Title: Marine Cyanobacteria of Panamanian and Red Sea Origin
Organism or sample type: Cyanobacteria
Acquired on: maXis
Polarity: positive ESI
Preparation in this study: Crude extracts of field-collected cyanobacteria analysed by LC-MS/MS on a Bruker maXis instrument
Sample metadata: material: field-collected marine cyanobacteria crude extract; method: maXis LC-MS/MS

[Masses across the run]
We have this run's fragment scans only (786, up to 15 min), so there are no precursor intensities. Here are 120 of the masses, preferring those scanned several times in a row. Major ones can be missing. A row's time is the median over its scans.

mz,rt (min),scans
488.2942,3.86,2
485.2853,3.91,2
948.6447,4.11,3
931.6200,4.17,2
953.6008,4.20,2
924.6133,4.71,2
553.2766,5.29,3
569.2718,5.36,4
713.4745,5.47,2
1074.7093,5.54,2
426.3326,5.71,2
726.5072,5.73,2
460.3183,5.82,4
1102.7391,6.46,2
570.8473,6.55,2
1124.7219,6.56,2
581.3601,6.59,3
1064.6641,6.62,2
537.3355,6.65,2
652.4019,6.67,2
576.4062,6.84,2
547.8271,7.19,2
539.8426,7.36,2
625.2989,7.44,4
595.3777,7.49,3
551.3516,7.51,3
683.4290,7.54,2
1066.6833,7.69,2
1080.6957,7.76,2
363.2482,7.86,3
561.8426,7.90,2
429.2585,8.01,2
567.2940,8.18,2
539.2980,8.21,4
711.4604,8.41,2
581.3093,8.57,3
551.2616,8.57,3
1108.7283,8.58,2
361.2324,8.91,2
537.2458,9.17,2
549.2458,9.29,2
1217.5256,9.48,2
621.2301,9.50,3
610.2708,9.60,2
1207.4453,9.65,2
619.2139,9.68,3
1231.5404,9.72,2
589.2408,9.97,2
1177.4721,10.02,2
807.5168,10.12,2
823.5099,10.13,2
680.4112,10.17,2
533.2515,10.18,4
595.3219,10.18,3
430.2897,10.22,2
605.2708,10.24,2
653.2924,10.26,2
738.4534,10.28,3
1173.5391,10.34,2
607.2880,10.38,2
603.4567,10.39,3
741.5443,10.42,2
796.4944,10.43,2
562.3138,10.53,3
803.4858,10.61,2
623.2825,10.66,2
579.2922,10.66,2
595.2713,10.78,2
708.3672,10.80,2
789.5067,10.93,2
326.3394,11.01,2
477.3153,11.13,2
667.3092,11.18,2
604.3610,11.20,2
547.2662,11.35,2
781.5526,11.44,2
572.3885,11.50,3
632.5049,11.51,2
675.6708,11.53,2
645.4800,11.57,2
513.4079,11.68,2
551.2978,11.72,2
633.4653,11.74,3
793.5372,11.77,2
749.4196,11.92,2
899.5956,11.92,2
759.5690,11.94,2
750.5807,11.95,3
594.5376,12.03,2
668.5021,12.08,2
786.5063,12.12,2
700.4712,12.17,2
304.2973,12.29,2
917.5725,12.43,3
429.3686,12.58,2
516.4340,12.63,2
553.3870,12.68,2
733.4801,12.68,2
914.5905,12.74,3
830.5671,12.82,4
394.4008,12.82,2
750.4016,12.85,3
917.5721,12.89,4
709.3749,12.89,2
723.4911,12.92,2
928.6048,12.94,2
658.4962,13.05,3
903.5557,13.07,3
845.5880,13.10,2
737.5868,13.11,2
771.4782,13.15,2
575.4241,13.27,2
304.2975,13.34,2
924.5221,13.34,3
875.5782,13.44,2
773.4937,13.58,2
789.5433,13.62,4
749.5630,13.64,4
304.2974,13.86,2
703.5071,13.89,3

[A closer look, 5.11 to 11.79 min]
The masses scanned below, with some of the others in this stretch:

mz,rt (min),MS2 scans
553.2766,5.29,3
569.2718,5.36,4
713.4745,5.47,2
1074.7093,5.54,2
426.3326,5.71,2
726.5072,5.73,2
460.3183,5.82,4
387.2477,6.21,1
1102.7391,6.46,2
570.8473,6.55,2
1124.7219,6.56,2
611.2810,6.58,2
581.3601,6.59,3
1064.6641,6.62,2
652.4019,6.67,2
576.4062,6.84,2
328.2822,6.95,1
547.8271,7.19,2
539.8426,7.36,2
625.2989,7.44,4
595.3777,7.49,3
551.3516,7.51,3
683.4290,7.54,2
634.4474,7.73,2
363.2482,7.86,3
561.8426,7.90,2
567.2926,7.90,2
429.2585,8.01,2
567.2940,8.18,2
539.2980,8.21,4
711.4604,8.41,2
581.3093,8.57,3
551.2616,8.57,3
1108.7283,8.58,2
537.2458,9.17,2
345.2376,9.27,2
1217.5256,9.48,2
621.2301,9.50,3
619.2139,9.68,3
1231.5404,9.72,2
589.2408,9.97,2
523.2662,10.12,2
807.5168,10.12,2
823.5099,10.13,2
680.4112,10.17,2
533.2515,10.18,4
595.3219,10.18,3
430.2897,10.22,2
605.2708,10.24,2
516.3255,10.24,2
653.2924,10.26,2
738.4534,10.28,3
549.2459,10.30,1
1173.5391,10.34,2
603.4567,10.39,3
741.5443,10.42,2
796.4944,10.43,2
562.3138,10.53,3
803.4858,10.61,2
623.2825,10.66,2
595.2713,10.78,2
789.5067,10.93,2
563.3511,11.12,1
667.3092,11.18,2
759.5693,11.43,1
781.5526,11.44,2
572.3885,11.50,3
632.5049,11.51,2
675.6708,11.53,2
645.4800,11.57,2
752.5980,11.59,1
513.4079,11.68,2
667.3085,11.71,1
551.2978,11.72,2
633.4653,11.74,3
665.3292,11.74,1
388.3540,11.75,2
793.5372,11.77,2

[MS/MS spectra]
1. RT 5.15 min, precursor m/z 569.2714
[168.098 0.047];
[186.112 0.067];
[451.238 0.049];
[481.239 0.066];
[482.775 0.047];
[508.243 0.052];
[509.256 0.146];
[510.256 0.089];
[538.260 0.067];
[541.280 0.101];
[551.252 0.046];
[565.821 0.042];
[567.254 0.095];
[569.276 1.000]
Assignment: Tentative composition C30H42NaO9+. Estimated probability 0.53.
Peaks:
- 569.276 C30H42NaO9+ precursor
- 541.280 C29H42NaO8+ (loss of CO)
- 451.238 C24H35O8+ (loss of C6H7NaO)

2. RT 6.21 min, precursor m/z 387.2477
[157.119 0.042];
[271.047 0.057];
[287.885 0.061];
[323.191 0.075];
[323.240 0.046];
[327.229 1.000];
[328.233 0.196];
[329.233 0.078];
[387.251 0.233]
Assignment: Ion C22H36NaO4+, likely [M+Na]+ of C22H36O4; structure open. A better scan would help confirm this. Estimated probability 0.80.
Peaks:
- 387.251 C22H36NaO4+ precursor
- 327.229 C20H32NaO2+ (loss of C2H4O2)

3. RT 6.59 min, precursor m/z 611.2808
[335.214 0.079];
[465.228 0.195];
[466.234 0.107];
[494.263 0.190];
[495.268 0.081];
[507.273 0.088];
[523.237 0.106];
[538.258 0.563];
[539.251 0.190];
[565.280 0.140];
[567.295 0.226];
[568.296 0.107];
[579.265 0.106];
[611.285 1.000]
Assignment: Ion C35H39N4O6+, likely [M+H]+ of C35H38N4O6; structure open. Estimated probability 0.90. Likely class: Tetrapyrroles and derivatives.
Peaks:
- 611.285 C35H39N4O6+ precursor
- 579.265 C34H35N4O5+ (loss of CH4O)
- 567.295 C34H39N4O4+ (loss of CO2)
- 565.280 C34H37N4O4+ (loss of CH2O2)
- 538.258 C34H36NO5+ (loss of CH3N3O)
- 523.237 C31H31N4O4+ (loss of C4H8O2)
- 335.214 C22H27N2O+

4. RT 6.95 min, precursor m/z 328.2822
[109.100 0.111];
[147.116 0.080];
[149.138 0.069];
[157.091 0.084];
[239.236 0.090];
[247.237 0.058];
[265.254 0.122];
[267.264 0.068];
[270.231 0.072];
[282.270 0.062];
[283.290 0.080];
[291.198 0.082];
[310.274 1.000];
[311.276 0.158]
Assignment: Ion C19H38NO3+, likely [M+H]+ of C19H37NO3; structure open. Estimated probability 0.77.
Peaks:
- 310.274 C19H36NO2+ (loss of H2O)
- 265.254 C18H33O+ (loss of CH5NO2)
- 239.236 C16H31O+ (loss of C3H7NO2)
- 147.116 C11H15+
- 109.100 C8H13+

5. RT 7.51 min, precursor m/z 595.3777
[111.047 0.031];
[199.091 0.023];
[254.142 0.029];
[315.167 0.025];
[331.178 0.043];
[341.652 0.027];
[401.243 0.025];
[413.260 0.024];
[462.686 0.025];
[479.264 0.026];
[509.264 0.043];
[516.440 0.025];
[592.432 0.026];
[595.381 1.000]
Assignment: Tentative composition C31H56NaO9+. This ion alone may not settle the call.

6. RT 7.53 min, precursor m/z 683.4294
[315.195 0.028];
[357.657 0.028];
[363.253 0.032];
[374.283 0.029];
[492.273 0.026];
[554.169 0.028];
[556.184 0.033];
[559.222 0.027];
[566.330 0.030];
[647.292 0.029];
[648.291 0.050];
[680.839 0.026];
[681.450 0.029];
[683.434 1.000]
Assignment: Tentative composition C35H64NaO11+. This ion alone may not settle the call.

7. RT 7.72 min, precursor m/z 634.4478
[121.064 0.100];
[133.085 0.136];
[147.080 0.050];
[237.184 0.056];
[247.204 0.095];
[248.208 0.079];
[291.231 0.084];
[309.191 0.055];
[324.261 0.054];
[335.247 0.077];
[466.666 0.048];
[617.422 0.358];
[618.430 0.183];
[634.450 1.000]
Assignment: Tentative composition C33H64NO10+. A better scan would help confirm this. Estimated probability 0.81.
Peaks:
- 634.450 C33H64NO10+ precursor
- 617.422 C33H61O10+ (loss of NH3)
- 309.191 C14H29O7+
- 291.231 C19H31O2+
- 247.204 C17H27O+
- 237.184 C15H25O2+
- 147.080 C10H11O+
- 133.085 C6H13O3+
- 121.064 C8H9O+

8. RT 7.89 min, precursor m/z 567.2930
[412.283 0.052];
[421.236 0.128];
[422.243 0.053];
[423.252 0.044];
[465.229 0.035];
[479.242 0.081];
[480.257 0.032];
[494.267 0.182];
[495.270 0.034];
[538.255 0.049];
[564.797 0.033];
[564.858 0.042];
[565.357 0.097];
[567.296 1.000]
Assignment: Tentative composition C34H39N4O4+. A better scan would help confirm this. Estimated probability 0.59.
Peaks:
- 567.296 C34H39N4O4+ precursor
- 494.267 C33H36NO3+ (loss of CH3N3O)
- 480.257 C32H34NO3+ (loss of C2H5N3O)
- 479.242 C30H31N4O2+ (loss of C4H8O2)
- 465.229 C29H29N4O2+ (loss of C5H10O2)

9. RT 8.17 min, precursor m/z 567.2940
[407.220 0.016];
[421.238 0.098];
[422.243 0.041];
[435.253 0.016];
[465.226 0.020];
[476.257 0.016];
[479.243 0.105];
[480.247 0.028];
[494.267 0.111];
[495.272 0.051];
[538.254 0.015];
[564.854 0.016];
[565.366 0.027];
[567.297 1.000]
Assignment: Ion C34H39N4O4+, likely [M+H]+ of C34H38N4O4; structure open. Estimated probability 0.86. Likely class: Tetrapyrroles and derivatives.
Peaks:
- 567.297 C34H39N4O4+ precursor
- 494.267 C33H36NO3+ (loss of CH3N3O)
- 479.243 C30H31N4O2+ (loss of C4H8O2)
- 465.226 C29H29N4O2+ (loss of C5H10O2)

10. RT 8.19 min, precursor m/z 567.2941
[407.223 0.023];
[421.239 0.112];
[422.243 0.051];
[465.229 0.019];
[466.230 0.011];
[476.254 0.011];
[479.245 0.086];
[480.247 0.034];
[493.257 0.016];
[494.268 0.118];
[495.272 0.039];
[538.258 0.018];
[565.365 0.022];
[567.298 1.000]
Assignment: Ion C34H39N4O4+, likely [M+H]+ of C34H38N4O4; structure open. Estimated probability 0.87. Likely class: Tetrapyrroles and derivatives.
Peaks:
- 567.298 C34H39N4O4+ precursor
- 494.268 C33H36NO3+ (loss of CH3N3O)
- 493.257 C31H33N4O2+ (loss of C3H6O2)
- 479.245 C30H31N4O2+ (loss of C4H8O2)
- 466.230 C33H28N3+
- 465.229 C29H29N4O2+ (loss of C5H10O2)
- 421.239 C28H29N4+ (loss of C6H10O4)

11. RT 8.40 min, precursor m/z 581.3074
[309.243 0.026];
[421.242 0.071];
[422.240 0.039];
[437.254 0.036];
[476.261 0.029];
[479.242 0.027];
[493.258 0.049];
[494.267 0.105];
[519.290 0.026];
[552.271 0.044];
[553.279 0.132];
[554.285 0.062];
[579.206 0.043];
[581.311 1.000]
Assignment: Tentative composition C35H41N4O4+. A better scan would help confirm this. Estimated probability 0.61.
Peaks:
- 581.311 C35H41N4O4+ precursor
- 553.279 C33H37N4O4+ (loss of C2H4)
- 494.267 C33H36NO3+ (loss of C2H5N3O)
- 493.258 C31H33N4O2+ (loss of C4H8O2)
- 479.242 C30H31N4O2+ (loss of C5H10O2)
- 476.261 C33H34NO2+ (loss of C2H7N3O2)
- 422.240 C25H32N3O3+ (loss of C10H9NO)
- 309.243 C19H33O3+

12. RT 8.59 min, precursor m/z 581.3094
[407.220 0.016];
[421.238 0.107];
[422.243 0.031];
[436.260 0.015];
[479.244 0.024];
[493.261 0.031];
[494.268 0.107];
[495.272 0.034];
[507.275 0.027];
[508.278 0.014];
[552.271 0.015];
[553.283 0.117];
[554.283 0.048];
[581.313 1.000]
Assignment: Ion C35H41N4O4+, likely [M+H]+ of C35H40N4O4; structure open. Estimated probability 0.82.
Peaks:
- 581.313 C35H41N4O4+ precursor
- 553.283 C33H37N4O4+ (loss of C2H4)
- 507.275 C32H35N4O2+ (loss of C3H6O2)
- 494.268 C33H36NO3+ (loss of C2H5N3O)
- 493.261 C31H33N4O2+ (loss of C4H8O2)
- 479.244 C30H31N4O2+ (loss of C5H10O2)

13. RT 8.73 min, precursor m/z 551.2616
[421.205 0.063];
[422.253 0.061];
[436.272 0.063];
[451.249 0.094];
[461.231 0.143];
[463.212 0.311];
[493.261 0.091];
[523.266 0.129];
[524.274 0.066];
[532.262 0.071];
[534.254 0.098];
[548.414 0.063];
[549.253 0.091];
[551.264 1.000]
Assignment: Tentative composition C30H40NaO8+. Estimated probability 0.53.
Peaks:
- 551.264 C30H40NaO8+ precursor
- 523.266 C29H40NaO7+ (loss of CO)
- 421.205 C26H29O5+

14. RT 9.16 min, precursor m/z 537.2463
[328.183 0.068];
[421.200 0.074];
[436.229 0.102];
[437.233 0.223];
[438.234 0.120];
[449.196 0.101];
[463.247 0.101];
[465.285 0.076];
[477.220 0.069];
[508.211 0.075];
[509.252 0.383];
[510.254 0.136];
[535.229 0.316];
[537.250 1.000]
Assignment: Tentative composition C32H33N4O4+. A better scan would help confirm this. Estimated probability 0.62.
Peaks:
- 537.250 C32H33N4O4+ precursor
- 509.252 C31H33N4O3+ (loss of CO)
- 477.220 C31H29N2O3+ (loss of CH4N2O)
- 463.247 C30H31N4O+ (loss of C2H2O3)
- 449.196 C28H25N4O2+ (loss of C4H8O2)
- 437.233 C28H29N4O+ (loss of C4H4O3)
- 436.229 C30H30NO2+ (loss of C2H3N3O2)
- 421.200 C27H25N4O+ (loss of C5H8O3)
- 328.183 C22H22N3+

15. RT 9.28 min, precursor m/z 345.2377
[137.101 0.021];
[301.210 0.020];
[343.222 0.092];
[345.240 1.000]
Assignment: Tentative composition C20H34NaO3+. This ion alone may not settle the call.

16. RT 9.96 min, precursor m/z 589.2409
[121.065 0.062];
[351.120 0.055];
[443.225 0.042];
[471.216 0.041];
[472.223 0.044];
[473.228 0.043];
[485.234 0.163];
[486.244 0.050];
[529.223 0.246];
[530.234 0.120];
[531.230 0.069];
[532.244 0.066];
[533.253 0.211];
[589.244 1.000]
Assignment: Tentative composition C32H38NaO9+. Estimated probability 0.77.
Peaks:
- 589.244 C32H38NaO9+ precursor
- 121.065 C8H9O+

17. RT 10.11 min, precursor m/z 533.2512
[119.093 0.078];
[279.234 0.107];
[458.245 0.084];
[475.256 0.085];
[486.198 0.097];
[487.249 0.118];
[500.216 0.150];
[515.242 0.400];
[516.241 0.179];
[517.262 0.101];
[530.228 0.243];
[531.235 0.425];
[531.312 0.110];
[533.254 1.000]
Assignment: Tentative composition C33H33N4O3+. A better scan would help confirm this.

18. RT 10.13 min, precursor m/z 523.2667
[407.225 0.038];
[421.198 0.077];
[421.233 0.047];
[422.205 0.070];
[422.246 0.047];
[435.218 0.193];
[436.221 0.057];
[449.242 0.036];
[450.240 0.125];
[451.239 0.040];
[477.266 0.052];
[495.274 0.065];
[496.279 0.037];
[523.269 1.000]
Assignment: Ion C32H35N4O3+, likely [M+H]+ of C32H34N4O3; structure open. Estimated probability 0.84. Likely class: Tetrapyrroles and derivatives.
Peaks:
- 523.269 C32H35N4O3+ precursor
- 495.274 C31H35N4O2+ (loss of CO)
- 477.266 C31H33N4O+ (loss of CH2O2)
- 451.239 C30H31N2O2+ (loss of C2H4N2O)
- 450.240 C31H32NO2+ (loss of CH3N3O)
- 435.218 C28H27N4O+ (loss of C4H8O2)
- 421.198 C27H25N4O+ (loss of C5H10O2)
- 407.225 C27H27N4+ (loss of C5H8O3)

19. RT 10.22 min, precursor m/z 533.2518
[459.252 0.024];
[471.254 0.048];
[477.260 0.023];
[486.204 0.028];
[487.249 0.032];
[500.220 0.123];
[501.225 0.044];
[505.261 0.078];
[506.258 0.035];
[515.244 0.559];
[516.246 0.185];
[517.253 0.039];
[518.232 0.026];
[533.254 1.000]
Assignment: Ion C33H33N4O3+, likely [M+H]+ of C33H32N4O3; structure open. Estimated probability 0.76. Likely class: Tetrapyrroles and derivatives.
Peaks:
- 533.254 C33H33N4O3+ precursor
- 515.244 C33H31N4O2+ (loss of H2O)
- 505.261 C32H33N4O2+ (loss of CO)
- 487.249 C32H31N4O+ (loss of CH2O2)
- 477.260 C31H33N4O+ (loss of C2O2)
- 471.254 C32H31N4+ (loss of CH2O3)
- 459.252 C31H31N4+ (loss of C2H2O3)

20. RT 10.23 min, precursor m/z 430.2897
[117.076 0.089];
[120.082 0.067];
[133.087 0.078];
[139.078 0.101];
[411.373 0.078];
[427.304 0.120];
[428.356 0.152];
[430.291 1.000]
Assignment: Tentative composition C24H41NNaO4+. This ion alone may not settle the call.

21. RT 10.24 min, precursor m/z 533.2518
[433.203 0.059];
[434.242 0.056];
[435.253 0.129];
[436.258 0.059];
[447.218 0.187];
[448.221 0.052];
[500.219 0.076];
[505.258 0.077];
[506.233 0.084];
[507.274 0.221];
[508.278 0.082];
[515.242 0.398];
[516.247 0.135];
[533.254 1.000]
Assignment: Ion C33H33N4O3+, likely [M+H]+ of C33H32N4O3; structure open. Estimated probability 0.75. Likely class: Tetrapyrroles and derivatives. A better scan would help confirm this.
Peaks:
- 533.254 C33H33N4O3+ precursor
- 515.242 C33H31N4O2+ (loss of H2O)
- 505.258 C32H33N4O2+ (loss of CO)
- 447.218 C29H27N4O+ (loss of C4H6O2)
- 435.253 C29H31N4+ (loss of C4H2O3)
- 433.203 C28H25N4O+ (loss of C5H8O2)

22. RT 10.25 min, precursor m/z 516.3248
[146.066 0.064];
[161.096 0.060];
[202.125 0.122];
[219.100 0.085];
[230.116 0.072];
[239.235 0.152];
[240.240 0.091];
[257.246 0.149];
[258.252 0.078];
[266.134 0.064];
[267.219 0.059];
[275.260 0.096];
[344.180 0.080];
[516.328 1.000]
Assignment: Tentative composition C28H47NNaO6+. A better scan would help confirm this. Estimated probability 0.66.
Peaks:
- 516.328 C28H47NNaO6+ precursor
- 344.180 C18H27NNaO4+ (loss of C10H20O2)
- 266.134 C12H21NNaO4+
- 257.246 C16H33O2+
- 239.235 C16H31O+
- 202.125 C13H16NO+
- 161.096 C11H13O+

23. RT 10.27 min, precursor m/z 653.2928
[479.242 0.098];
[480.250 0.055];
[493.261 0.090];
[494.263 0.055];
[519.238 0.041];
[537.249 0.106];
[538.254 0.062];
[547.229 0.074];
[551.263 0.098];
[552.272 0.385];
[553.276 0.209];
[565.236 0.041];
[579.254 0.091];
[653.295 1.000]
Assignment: Ion C37H41N4O7+, likely [M+H]+ of C37H40N4O7; structure open. Estimated probability 0.80. Likely class: Tetrapyrroles and derivatives.
Peaks:
- 653.295 C37H41N4O7+ precursor
- 565.236 C34H33N2O6+ (loss of C3H8N2O)
- 551.263 C33H35N4O4+ (loss of C4H6O3)
- 537.249 C32H33N4O4+ (loss of C5H8O3)

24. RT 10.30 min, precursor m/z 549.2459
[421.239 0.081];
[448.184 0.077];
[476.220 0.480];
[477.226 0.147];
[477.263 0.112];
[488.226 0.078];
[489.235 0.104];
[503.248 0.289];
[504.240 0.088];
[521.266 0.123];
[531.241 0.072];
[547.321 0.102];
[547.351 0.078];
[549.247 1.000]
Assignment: Tentative composition C33H33N4O4+. A better scan would help confirm this. Estimated probability 0.57.
Structure candidates for C33H32N4O4 [M+H]+, most likely first:
- C=Cc1c(C)c2cc3nc4c5c6nc(cc7[nH]c(cc1[nH]2)c(C)c7CC)C(C)=C6C(=O)OC5(O)C(=O)CCC4C3C 0.05
- C=CC1=C(C)c2cc3[nH]c(c4c5[nH]c(cc6nc(cc1n2)C(C)=C6CC)c(C)c5C(=O)OC4=O)C(CCC=O)C3C (in silico) 0.05
- not listed 0.90
Peaks:
- 549.247 C33H33N4O4+ precursor
- 531.241 C33H31N4O3+ (loss of H2O)
- 503.248 C32H31N4O2+ (loss of CH2O2)
- 477.263 C31H33N4O+ (loss of C2O3)
- 476.220 C32H30NO3+ (loss of CH3N3O)
- 448.184 C32H22N3+

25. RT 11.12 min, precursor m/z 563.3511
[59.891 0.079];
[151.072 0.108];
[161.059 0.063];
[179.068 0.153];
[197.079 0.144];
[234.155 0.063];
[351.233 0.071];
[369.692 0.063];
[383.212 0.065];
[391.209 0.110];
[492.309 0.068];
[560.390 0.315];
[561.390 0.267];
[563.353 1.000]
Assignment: Tentative composition C30H52NaO8+. A better scan would help confirm this.

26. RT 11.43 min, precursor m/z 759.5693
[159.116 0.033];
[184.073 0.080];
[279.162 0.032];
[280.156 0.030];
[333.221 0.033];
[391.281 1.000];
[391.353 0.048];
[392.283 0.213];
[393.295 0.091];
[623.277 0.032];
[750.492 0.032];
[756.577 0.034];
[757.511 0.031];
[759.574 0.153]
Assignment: Tentative composition C44H80NaO8+. Estimated probability 0.78.
Peaks:
- 759.574 C44H80NaO8+ precursor
- 393.295 C22H42NaO4+

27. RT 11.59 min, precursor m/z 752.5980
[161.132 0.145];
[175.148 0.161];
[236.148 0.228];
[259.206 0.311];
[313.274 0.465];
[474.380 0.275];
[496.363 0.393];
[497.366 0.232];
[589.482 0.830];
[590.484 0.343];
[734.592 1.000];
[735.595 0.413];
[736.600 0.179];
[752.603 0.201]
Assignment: Tentative composition C44H82NO8+. This spectrum alone may not be enough to confirm it. Estimated probability 0.54.
Peaks:
- 752.603 C44H82NO8+ precursor
- 734.592 C44H80NO7+ (loss of H2O)
- 589.482 C37H65O5+ (loss of C7H17NO3)
- 496.363 C28H50NO6+
- 474.380 C26H52NO6+
- 313.274 C19H37O3+
- 259.206 C18H27O+
- 236.148 C10H22NO5+
- 175.148 C13H19+
- 161.132 C12H17+

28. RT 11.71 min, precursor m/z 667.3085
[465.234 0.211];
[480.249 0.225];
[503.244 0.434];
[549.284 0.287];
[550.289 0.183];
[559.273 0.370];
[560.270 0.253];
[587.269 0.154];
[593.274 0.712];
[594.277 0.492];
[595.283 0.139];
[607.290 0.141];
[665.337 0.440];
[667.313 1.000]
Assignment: Tentative composition C38H43N4O7+. A better scan would help confirm this. Estimated probability 0.56.
Structure candidates for C38H42N4O7 [M+H]+, most likely first:
- COC(=O)CCC1=C(C)c2cc3[nH]c(cc4nc(cc5[nH]c(cc1n2)c(C)c5CCC(=O)OC)C(CCC(=O)OC)=C4C)c(C)c3C(C)=O 0.12
- C=Cc1c2[nH]c(c1C)C=C1N=C(C(=C(O)C(=O)OC)C3=NC(=CC4=NC(=C2)C(C)=C4CC)C(C)=C3C(=O)OC)C(CCC(=O)OCC)C1C 0.03
- not listed 0.85
Peaks:
- 667.313 C38H43N4O7+ precursor
- 607.290 C36H39N4O5+ (loss of C2H4O2)
- 593.274 C35H37N4O5+ (loss of C3H6O2)

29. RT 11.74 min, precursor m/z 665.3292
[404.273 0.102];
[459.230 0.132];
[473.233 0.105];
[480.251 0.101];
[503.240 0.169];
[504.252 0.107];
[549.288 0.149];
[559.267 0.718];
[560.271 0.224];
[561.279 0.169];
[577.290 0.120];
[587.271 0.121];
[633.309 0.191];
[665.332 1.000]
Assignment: Ion C39H45N4O6+, likely [M+H]+ of C39H44N4O6; structure open. A better scan would help confirm this. Estimated probability 0.77.
Peaks:
- 665.332 C39H45N4O6+ precursor
- 633.309 C38H41N4O5+ (loss of CH4O)
- 587.271 C36H35N4O4+
- 561.279 C36H37N2O4+ (loss of C3H8N2O2)
- 559.267 C35H35N4O3+ (loss of C4H10O3)
- 549.288 C34H37N4O3+ (loss of C5H8O3)

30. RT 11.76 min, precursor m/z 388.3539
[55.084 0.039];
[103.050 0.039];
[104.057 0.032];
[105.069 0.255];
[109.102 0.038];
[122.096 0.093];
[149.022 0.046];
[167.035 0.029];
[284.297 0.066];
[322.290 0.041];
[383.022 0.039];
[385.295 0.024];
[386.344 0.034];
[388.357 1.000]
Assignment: [M+H]+ of C26H45NO; a weak lead is N-(2-phenylethyl)octadecanamide, CCCCCCCCCCCCCCCCCC(=O)NCCc1ccccc1 or something close to it. The candidate was generated in silico. Estimated probability 0.59. Likely class: Fatty Acyls.
Peaks:
- 388.357 C26H46NO+ precursor
- 284.297 C18H38NO+ (loss of C8H8)
- 122.096 C8H12N+
- 109.102 C8H13+
- 105.069 C8H9+

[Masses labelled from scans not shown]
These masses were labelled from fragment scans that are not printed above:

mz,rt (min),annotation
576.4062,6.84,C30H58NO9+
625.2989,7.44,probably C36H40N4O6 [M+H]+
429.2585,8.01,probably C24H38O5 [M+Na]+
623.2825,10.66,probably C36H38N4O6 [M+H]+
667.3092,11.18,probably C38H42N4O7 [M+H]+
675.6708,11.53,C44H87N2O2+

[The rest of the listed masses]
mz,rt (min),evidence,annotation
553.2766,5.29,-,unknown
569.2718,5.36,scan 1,tentatively C30H42NaO9+
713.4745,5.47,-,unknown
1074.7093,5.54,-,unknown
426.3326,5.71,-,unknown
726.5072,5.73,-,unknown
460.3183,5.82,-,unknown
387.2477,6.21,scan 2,probably C22H36O4 [M+Na]+
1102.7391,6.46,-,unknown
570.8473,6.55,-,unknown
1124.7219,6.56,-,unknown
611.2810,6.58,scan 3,probably C35H38N4O6 [M+H]+
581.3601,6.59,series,"likely an ethoxylated polymer, one of a series 44.026 Da apart in neutral mass"
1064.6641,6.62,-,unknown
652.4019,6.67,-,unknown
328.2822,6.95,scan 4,probably C19H37NO3 [M+H]+
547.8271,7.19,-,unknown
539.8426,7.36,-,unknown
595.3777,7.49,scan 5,"tentatively C31H56NaO9+, in a PEG-type series, so probably a contaminant"
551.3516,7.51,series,"likely an ethoxylated polymer, one of a series 44.026 Da apart in neutral mass"
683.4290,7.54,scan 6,"tentatively C35H64NaO11+, in a PEG-type series, so probably a contaminant"
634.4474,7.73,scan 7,tentatively C33H64NO10+
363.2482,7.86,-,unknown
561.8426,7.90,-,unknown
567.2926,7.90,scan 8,tentatively C34H39N4O4+
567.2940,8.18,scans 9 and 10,probably C34H38N4O4 [M+H]+
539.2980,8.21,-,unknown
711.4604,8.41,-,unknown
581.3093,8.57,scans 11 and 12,probably C35H40N4O4 [M+H]+
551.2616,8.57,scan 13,tentatively C30H40NaO8+
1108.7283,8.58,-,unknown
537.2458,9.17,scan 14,tentatively C32H33N4O4+
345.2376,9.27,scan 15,tentatively C20H34NaO3+
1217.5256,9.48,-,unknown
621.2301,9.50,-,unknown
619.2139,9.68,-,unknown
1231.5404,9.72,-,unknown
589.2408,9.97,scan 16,tentatively C32H38NaO9+
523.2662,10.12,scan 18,probably C32H34N4O3 [M+H]+
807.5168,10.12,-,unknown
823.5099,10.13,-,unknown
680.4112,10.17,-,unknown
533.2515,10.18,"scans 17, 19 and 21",probably C33H32N4O3 [M+H]+
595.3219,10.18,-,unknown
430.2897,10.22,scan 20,tentatively C24H41NNaO4+
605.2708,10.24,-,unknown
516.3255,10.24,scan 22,tentatively C28H47NNaO6+
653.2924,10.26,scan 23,probably C37H40N4O7 [M+H]+
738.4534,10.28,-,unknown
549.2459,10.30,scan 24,tentatively C33H33N4O4+
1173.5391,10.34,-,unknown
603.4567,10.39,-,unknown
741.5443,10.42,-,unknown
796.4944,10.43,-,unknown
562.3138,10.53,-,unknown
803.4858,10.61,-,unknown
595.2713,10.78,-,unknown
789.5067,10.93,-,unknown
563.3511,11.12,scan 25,tentatively C30H52NaO8+
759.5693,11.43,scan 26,tentatively C44H80NaO8+
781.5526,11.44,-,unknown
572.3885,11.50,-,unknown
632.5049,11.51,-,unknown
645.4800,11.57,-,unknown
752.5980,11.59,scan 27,tentatively C44H82NO8+
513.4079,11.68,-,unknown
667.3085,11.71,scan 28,tentatively C38H43N4O7+
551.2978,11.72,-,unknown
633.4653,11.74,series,"likely an ethoxylated polymer, one of a series 44.026 Da apart in neutral mass"
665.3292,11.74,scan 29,probably C39H44N4O6 [M+H]+
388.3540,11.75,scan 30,"tentatively N-(2-phenylethyl)octadecanamide or an isomer, C26H45NO [M+H]+"
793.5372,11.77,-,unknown